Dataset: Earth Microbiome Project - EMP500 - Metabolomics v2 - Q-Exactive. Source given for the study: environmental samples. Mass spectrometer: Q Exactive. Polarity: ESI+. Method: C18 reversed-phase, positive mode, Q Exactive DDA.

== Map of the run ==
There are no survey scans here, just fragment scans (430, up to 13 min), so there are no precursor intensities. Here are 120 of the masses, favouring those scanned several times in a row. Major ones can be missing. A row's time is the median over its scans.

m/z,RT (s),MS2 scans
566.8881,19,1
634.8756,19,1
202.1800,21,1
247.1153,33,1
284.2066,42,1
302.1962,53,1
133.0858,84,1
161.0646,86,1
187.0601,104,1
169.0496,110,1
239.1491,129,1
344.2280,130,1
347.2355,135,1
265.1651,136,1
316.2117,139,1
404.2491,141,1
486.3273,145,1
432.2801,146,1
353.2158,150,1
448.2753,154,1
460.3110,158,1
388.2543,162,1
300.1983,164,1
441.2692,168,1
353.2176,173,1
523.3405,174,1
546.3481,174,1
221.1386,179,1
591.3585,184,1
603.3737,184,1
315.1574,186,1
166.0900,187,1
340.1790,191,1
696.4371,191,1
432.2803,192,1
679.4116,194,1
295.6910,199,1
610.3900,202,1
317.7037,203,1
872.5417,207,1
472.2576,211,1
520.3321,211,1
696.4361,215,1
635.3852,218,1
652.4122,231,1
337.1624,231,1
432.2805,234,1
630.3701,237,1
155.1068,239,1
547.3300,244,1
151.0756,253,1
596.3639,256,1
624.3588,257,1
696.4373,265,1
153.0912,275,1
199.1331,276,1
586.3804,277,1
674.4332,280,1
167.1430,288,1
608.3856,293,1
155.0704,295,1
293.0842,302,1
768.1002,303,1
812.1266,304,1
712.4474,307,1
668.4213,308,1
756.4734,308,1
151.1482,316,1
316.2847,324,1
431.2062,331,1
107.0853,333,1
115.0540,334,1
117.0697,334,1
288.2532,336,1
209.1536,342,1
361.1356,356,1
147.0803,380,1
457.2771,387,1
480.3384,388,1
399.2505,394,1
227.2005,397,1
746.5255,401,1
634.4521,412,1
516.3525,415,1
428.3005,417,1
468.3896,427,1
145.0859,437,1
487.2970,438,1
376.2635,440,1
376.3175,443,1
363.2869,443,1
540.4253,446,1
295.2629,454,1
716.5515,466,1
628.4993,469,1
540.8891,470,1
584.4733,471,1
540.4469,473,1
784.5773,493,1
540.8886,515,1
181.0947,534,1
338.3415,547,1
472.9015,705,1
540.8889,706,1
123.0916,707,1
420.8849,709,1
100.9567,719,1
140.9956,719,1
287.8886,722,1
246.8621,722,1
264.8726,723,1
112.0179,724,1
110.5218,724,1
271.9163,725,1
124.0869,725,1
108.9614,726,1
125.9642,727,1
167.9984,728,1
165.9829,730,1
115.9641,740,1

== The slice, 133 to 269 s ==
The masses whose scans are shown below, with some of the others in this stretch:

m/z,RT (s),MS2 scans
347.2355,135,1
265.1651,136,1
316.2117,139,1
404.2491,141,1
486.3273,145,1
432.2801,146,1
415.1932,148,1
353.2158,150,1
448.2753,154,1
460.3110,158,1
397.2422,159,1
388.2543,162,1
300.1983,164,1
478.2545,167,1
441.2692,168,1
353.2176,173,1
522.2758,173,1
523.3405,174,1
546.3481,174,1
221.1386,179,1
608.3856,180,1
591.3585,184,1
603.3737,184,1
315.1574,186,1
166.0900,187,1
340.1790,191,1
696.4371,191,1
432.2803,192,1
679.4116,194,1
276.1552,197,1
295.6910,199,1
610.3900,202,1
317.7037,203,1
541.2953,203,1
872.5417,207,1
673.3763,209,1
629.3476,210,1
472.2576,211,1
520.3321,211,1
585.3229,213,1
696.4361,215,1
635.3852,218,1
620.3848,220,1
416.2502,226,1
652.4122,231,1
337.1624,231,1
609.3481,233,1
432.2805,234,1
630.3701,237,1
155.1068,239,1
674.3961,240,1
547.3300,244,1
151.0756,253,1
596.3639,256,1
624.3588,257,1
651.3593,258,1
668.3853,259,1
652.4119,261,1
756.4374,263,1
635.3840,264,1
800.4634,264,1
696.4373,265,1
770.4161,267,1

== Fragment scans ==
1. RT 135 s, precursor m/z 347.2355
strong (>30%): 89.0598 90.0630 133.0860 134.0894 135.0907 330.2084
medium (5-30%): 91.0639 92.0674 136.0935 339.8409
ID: Mass differences fit NH3 to 330.2084. Fragments with one fitting formula: 89.0598 C4H9O2+. Possible markers: 89.0598 (polyethylene glycol unit).

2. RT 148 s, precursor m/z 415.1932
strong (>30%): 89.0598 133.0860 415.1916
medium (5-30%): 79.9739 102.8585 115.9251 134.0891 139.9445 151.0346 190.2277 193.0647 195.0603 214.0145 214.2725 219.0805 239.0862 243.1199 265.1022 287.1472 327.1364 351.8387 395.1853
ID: Fragments with one fitting formula: 89.0598 C4H9O2+. Possible markers: 89.0598 (polyethylene glycol unit).

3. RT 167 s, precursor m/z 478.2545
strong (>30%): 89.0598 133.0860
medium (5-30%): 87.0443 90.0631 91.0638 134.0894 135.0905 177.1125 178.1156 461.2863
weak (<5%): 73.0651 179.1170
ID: Fragments with one fitting formula: 89.0598 C4H9O2+, 87.0443 C4H7O2+. Possible markers: 89.0598 (polyethylene glycol unit). Ranked ion formulas (unconfirmed): C24H36N3O7+ 0.15.

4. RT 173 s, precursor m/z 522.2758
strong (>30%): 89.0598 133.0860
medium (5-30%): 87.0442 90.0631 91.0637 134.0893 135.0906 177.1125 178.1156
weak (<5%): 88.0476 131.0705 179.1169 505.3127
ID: Fragments with one fitting formula: 89.0598 C4H9O2+, 87.0442 C4H7O2+. Possible markers: 89.0598 (polyethylene glycol unit).

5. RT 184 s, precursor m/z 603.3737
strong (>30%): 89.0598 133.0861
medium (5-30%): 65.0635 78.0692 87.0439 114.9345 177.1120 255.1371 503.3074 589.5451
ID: Fragments with one fitting formula: 89.0598 C4H9O2+, 87.0439 C4H7O2+. Possible markers: 89.0598 (polyethylene glycol unit).

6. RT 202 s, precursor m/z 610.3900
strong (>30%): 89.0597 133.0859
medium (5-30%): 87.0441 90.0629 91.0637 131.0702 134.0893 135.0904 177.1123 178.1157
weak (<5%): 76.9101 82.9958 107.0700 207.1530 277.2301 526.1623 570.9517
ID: [M+NH4]+ of C26H54O14; best candidate, uncertain: HO-PEG13-OH, OCCOCCOCCOCCOCCOCCOCCOCCOCCOCCOCCOCCOCCO. What was isolated is the M+2 isotope of that ion.

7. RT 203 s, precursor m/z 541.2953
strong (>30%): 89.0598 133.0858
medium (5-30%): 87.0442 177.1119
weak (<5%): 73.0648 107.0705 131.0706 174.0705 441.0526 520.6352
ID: Fragments with one fitting formula: 89.0598 C4H9O2+, 87.0442 C4H7O2+. Possible markers: 89.0598 (polyethylene glycol unit).

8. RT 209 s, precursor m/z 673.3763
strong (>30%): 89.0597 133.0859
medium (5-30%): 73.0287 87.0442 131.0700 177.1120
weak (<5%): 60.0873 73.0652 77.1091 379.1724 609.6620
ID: Ranked ion formulas (unconfirmed): C38H57O8S+ 0.51; C32H58NaO13+ 0.28. If right, neutral C38H56O8S, [M+H]+. Assuming C38H57O8S+: assigned product ions: 131.0700 C6H11O3+, 87.0442 C4H7O2+, 73.0652 C4H9O+, 73.0287 C3H5O2+.

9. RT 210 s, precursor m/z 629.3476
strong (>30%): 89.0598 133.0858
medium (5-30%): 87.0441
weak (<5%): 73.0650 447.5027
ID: Fragments with one fitting formula: 89.0598 C4H9O2+, 87.0441 C4H7O2+. Possible markers: 89.0598 (polyethylene glycol unit).

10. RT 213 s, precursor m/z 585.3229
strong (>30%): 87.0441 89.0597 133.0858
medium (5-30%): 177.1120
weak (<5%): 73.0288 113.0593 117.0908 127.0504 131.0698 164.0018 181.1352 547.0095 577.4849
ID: Fragments with one fitting formula: 89.0597 C4H9O2+, 87.0441 C4H7O2+. Possible markers: 89.0597 (polyethylene glycol unit). Ranked ion formulas (unconfirmed): C25H49N2O13+ 0.25.

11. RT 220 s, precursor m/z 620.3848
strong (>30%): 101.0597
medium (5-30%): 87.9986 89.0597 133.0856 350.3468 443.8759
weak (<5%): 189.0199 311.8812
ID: [M+NH4]+ of C27H54O14; best candidate, uncertain: CCOC(=O)CCOCCOCCOCCOCCOCCOCCOCCOCCOCCOCCOCCO.
Candidates for C27H54O14 [M+NH4]+, with the chance of each: CCOC(=O)CCOCCOCCOCCOCCOCCOCCOCCOCCOCCOCCOCCO, p=0.50; CCC(=O)OCCOCCOCCOCCOCCOCCOCCOCCOCCOCCOCCOCCO (in silico), p=0.03; none of these, p=0.47
Peak assignments: 89.0597 C4H9O2+; 101.0597 C5H9O2+

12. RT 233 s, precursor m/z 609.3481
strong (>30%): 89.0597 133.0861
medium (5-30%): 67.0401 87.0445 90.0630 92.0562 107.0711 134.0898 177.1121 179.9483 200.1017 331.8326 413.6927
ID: Fragments with one fitting formula: 89.0597 C4H9O2+, 87.0445 C4H7O2+. Possible markers: 89.0597 (polyethylene glycol unit).

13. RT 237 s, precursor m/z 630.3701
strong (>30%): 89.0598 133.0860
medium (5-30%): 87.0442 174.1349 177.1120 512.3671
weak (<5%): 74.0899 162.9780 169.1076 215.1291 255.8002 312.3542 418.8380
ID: Ion formula probably C28H56NO14+.
Peak assignments: 87.0442 C4H7O2+; 89.0598 C4H9O2+; 177.1120 C8H17O4+

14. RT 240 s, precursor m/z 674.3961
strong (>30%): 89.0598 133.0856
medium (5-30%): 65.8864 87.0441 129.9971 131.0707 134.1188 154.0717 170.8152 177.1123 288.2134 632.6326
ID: Ion formula probably C28H61NNaO15+. Another ion of the same compound would help confirm this.
Peak assignments: 87.0441 C4H7O2+; 89.0598 C4H9O2+; 131.0707 C6H11O3+; 154.0717 C4H12NO5+; 177.1123 C8H17O4+

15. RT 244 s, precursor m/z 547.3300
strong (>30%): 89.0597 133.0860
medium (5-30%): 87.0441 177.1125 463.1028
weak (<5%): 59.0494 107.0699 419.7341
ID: Likely dodecaethylene glycol, OCCOCCOCCOCCOCCOCCOCCOCCOCCOCCOCCOCCO (C24H50O13, [M+H]+). Class: Organooxygen compounds.
Candidates for C24H50O13 [M+H]+, with the chance of each: dodecaethylene glycol, OCCOCCOCCOCCOCCOCCOCCOCCOCCOCCOCCOCCO, p=0.84; none of these, p=0.16
Peak assignments: 87.0441 C4H7O2+; 89.0597 C4H9O2+; 177.1125 C8H17O4+

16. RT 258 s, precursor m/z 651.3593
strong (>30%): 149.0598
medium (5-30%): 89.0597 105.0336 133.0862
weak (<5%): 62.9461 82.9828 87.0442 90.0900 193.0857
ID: Ion formula probably C31H55O14+.
Candidates for C31H54O14 [M+H]+, with the chance of each: O=C(OCCOCCOCCOCCOCCOCCOCCOCCOCCOCCOCCOCCO)c1ccccc1, p=0.17; none of these, p=0.83
Peak assignments: 89.0597 C4H9O2+; 105.0336 C7H5O+; 149.0598 C9H9O2+

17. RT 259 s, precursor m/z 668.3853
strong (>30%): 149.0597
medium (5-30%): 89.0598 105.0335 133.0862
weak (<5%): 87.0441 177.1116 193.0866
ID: Likely O=C(OCCOCCOCCOCCOCCOCCOCCOCCOCCOCCOCCOCCO)c1ccccc1 (C31H54O14, [M+NH4]+).
Candidates for C31H54O14 [M+NH4]+, with the chance of each: O=C(OCCOCCOCCOCCOCCOCCOCCOCCOCCOCCOCCOCCO)c1ccccc1, p=0.72; none of these, p=0.28
Peak assignments: 89.0598 C4H9O2+; 105.0335 C7H5O+ benzoyl; 149.0597 C9H9O2+; 193.0866 C11H13O3+

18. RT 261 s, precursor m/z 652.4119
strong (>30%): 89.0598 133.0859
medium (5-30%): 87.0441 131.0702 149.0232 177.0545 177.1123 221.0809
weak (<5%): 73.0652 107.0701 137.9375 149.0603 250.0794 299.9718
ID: Likely HO-PEG14-OH, OCCOCCOCCOCCOCCOCCOCCOCCOCCOCCOCCOCCOCCOCCO (C28H58O15, [M+NH4]+). Class: Organooxygen compounds.
Candidates for C28H58O15 [M+NH4]+, with the chance of each: HO-PEG14-OH, OCCOCCOCCOCCOCCOCCOCCOCCOCCOCCOCCOCCOCCOCCO, p=0.84; none of these, p=0.16
Peak assignments: 87.0441 C4H7O2+; 89.0598 C4H9O2+; 131.0702 C6H11O3+; 149.0232 C8H5O3+; 177.0545 C10H9O3+; 177.1123 C8H17O4+; 221.0809 C12H13O4+

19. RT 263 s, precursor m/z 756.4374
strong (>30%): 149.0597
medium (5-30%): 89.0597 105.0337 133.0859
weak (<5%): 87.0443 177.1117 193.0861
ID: Ion formula probably C33H67NNaO16+. Another ion of the same compound would help confirm this.
Peak assignments: 89.0597 C4H9O2+; 105.0337 C7H5O+; 149.0597 C9H9O2+

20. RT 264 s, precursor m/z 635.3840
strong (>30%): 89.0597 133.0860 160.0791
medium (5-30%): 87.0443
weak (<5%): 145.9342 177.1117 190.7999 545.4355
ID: Appears at about the same time as scan 18, and together they fit one molecule, C28H58O15, as [M+NH4]+ there and [M+H]+ here. So this ion is probably C28H59O15+.
Peak assignments: 87.0443 C4H7O2+; 89.0597 C4H9O2+; 177.1117 C8H17O4+

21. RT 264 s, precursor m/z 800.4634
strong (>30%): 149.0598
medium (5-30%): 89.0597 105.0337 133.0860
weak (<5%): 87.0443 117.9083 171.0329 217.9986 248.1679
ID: Fragments with one fitting formula: 89.0597 C4H9O2+. Possible markers: 89.0597 (polyethylene glycol unit).

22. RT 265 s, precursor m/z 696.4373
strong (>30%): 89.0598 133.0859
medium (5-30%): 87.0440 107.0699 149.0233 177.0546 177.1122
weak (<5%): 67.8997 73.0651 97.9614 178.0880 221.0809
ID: Likely HO-PEG15-OH, OCCOCCOCCOCCOCCOCCOCCOCCOCCOCCOCCOCCOCCOCCOCCO (C30H62O16, [M+NH4]+).
Candidates for C30H62O16 [M+NH4]+, with the chance of each: HO-PEG15-OH, OCCOCCOCCOCCOCCOCCOCCOCCOCCOCCOCCOCCOCCOCCOCCO, p=0.87; none of these, p=0.13
Peak assignments: 87.0440 C4H7O2+; 89.0598 C4H9O2+; 107.0699 C4H11O3+; 149.0233 C8H5O3+; 177.0546 C10H9O3+; 177.1122 C8H17O4+

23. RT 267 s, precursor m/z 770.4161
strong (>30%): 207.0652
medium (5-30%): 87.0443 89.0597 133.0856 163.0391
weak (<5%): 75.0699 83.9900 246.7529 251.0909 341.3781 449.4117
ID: Fragments with one fitting formula: 89.0597 C4H9O2+, 87.0443 C4H7O2+. Possible markers: 89.0597 (polyethylene glycol unit).

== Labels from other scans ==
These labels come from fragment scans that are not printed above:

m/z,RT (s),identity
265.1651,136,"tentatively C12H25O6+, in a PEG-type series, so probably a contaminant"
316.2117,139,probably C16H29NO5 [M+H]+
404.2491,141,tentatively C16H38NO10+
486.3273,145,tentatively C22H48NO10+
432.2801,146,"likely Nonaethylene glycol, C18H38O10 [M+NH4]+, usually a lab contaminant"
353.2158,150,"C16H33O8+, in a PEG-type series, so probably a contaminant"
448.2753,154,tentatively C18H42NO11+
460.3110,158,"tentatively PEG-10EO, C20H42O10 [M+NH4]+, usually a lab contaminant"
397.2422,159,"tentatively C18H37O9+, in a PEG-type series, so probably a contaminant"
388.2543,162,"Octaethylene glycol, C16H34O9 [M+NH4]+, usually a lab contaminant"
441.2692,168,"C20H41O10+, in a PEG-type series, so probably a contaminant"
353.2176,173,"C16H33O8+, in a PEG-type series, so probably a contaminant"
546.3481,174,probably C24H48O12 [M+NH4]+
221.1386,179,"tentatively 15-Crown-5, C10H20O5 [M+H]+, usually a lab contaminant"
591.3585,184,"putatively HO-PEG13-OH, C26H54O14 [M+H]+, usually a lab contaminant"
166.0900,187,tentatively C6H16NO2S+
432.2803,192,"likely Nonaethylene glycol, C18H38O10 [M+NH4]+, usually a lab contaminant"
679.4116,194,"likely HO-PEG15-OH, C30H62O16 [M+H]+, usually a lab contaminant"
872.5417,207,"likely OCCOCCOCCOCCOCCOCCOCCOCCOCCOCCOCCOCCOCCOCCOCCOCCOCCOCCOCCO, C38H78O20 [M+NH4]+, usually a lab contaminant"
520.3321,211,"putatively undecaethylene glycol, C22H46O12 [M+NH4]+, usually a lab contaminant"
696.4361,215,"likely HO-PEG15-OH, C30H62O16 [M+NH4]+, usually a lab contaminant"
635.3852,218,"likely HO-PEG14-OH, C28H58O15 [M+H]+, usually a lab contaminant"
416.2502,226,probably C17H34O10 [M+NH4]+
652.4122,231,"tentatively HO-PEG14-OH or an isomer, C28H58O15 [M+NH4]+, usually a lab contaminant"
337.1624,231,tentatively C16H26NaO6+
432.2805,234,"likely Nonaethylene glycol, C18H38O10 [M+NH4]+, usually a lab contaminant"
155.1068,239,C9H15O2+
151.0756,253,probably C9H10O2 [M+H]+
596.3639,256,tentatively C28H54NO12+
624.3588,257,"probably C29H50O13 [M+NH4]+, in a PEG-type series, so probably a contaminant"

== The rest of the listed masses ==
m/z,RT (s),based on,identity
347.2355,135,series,"probably a PEG-type polymer or detergent, one of a series with steps of C2H4O"
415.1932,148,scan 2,unlabelled
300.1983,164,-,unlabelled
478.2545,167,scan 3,unlabelled
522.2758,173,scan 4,unlabelled
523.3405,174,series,"probably a PEG-type polymer or detergent, one of a series with steps of C2H4O"
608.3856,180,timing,"probably [M+NH4]+ of the molecule that gives 591.3585 (putatively HO-PEG13-OH), usually a lab contaminant"
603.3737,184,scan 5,unlabelled
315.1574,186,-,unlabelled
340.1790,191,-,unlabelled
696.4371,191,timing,"probably [M+NH4]+ of the molecule that gives 679.4116 (likely HO-PEG15-OH), usually a lab contaminant"
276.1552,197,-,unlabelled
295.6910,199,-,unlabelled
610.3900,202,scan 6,perhaps an isotope peak of C26H58NO14+
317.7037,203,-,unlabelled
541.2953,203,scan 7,unlabelled
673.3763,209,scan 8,unlabelled
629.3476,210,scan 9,unlabelled
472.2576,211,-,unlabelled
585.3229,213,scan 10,unlabelled
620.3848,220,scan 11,"tentatively CCOC(=O)CCOCCOCCOCCOCCOCCOCCOCCOCCOCCOCCOCCO, C27H54O14 [M+NH4]+, usually a lab contaminant"
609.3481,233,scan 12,unlabelled
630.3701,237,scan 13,tentatively C28H56NO14+
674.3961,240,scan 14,tentatively C28H61NNaO15+
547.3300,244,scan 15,"likely dodecaethylene glycol, C24H50O13 [M+H]+, usually a lab contaminant"
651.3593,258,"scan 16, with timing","probably [M+H]+ of the molecule that gives 668.3853 (C31H54O14), usually a lab contaminant"
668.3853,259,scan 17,"likely O=C(OCCOCCOCCOCCOCCOCCOCCOCCOCCOCCOCCOCCO)c1ccccc1, C31H54O14 [M+NH4]+, usually a lab contaminant"
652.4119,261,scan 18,"likely HO-PEG14-OH, C28H58O15 [M+NH4]+, usually a lab contaminant"
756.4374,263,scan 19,"tentatively C33H67NNaO16+, in a PEG-type series, so probably a contaminant"
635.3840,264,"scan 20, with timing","probably [M+H]+ of the molecule that gives 652.4119 (likely HO-PEG14-OH), usually a lab contaminant"
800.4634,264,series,"probably a PEG-type polymer or detergent, one of a series with steps of C2H4O"
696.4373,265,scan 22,"likely HO-PEG15-OH, C30H62O16 [M+NH4]+, usually a lab contaminant"
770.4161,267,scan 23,unlabelled

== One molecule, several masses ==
- At 184 s, 2 masses probably come from one molecule, putatively HO-PEG13-OH (C26H54O14), usually a lab contaminant: 591.3585 [M+H]+ and 608.3856 [M+NH4]+.
- At 194 s, 2 masses probably come from one molecule, likely HO-PEG15-OH (C30H62O16), usually a lab contaminant: 679.4116 [M+H]+ and 696.4371 [M+NH4]+.
- At 259 s, 2 masses probably come from one molecule, likely O=C(OCCOCCOCCOCCOCCOCCOCCOCCOCCOCCOCCOCCO)c1ccccc1 (C31H54O14), usually a lab contaminant: 668.3853 [M+NH4]+ and 651.3593 [M+H]+.
- At 261 s, 2 masses probably come from one molecule, likely HO-PEG14-OH (C28H58O15), usually a lab contaminant: 652.4119 [M+NH4]+ and 635.3840 [M+H]+.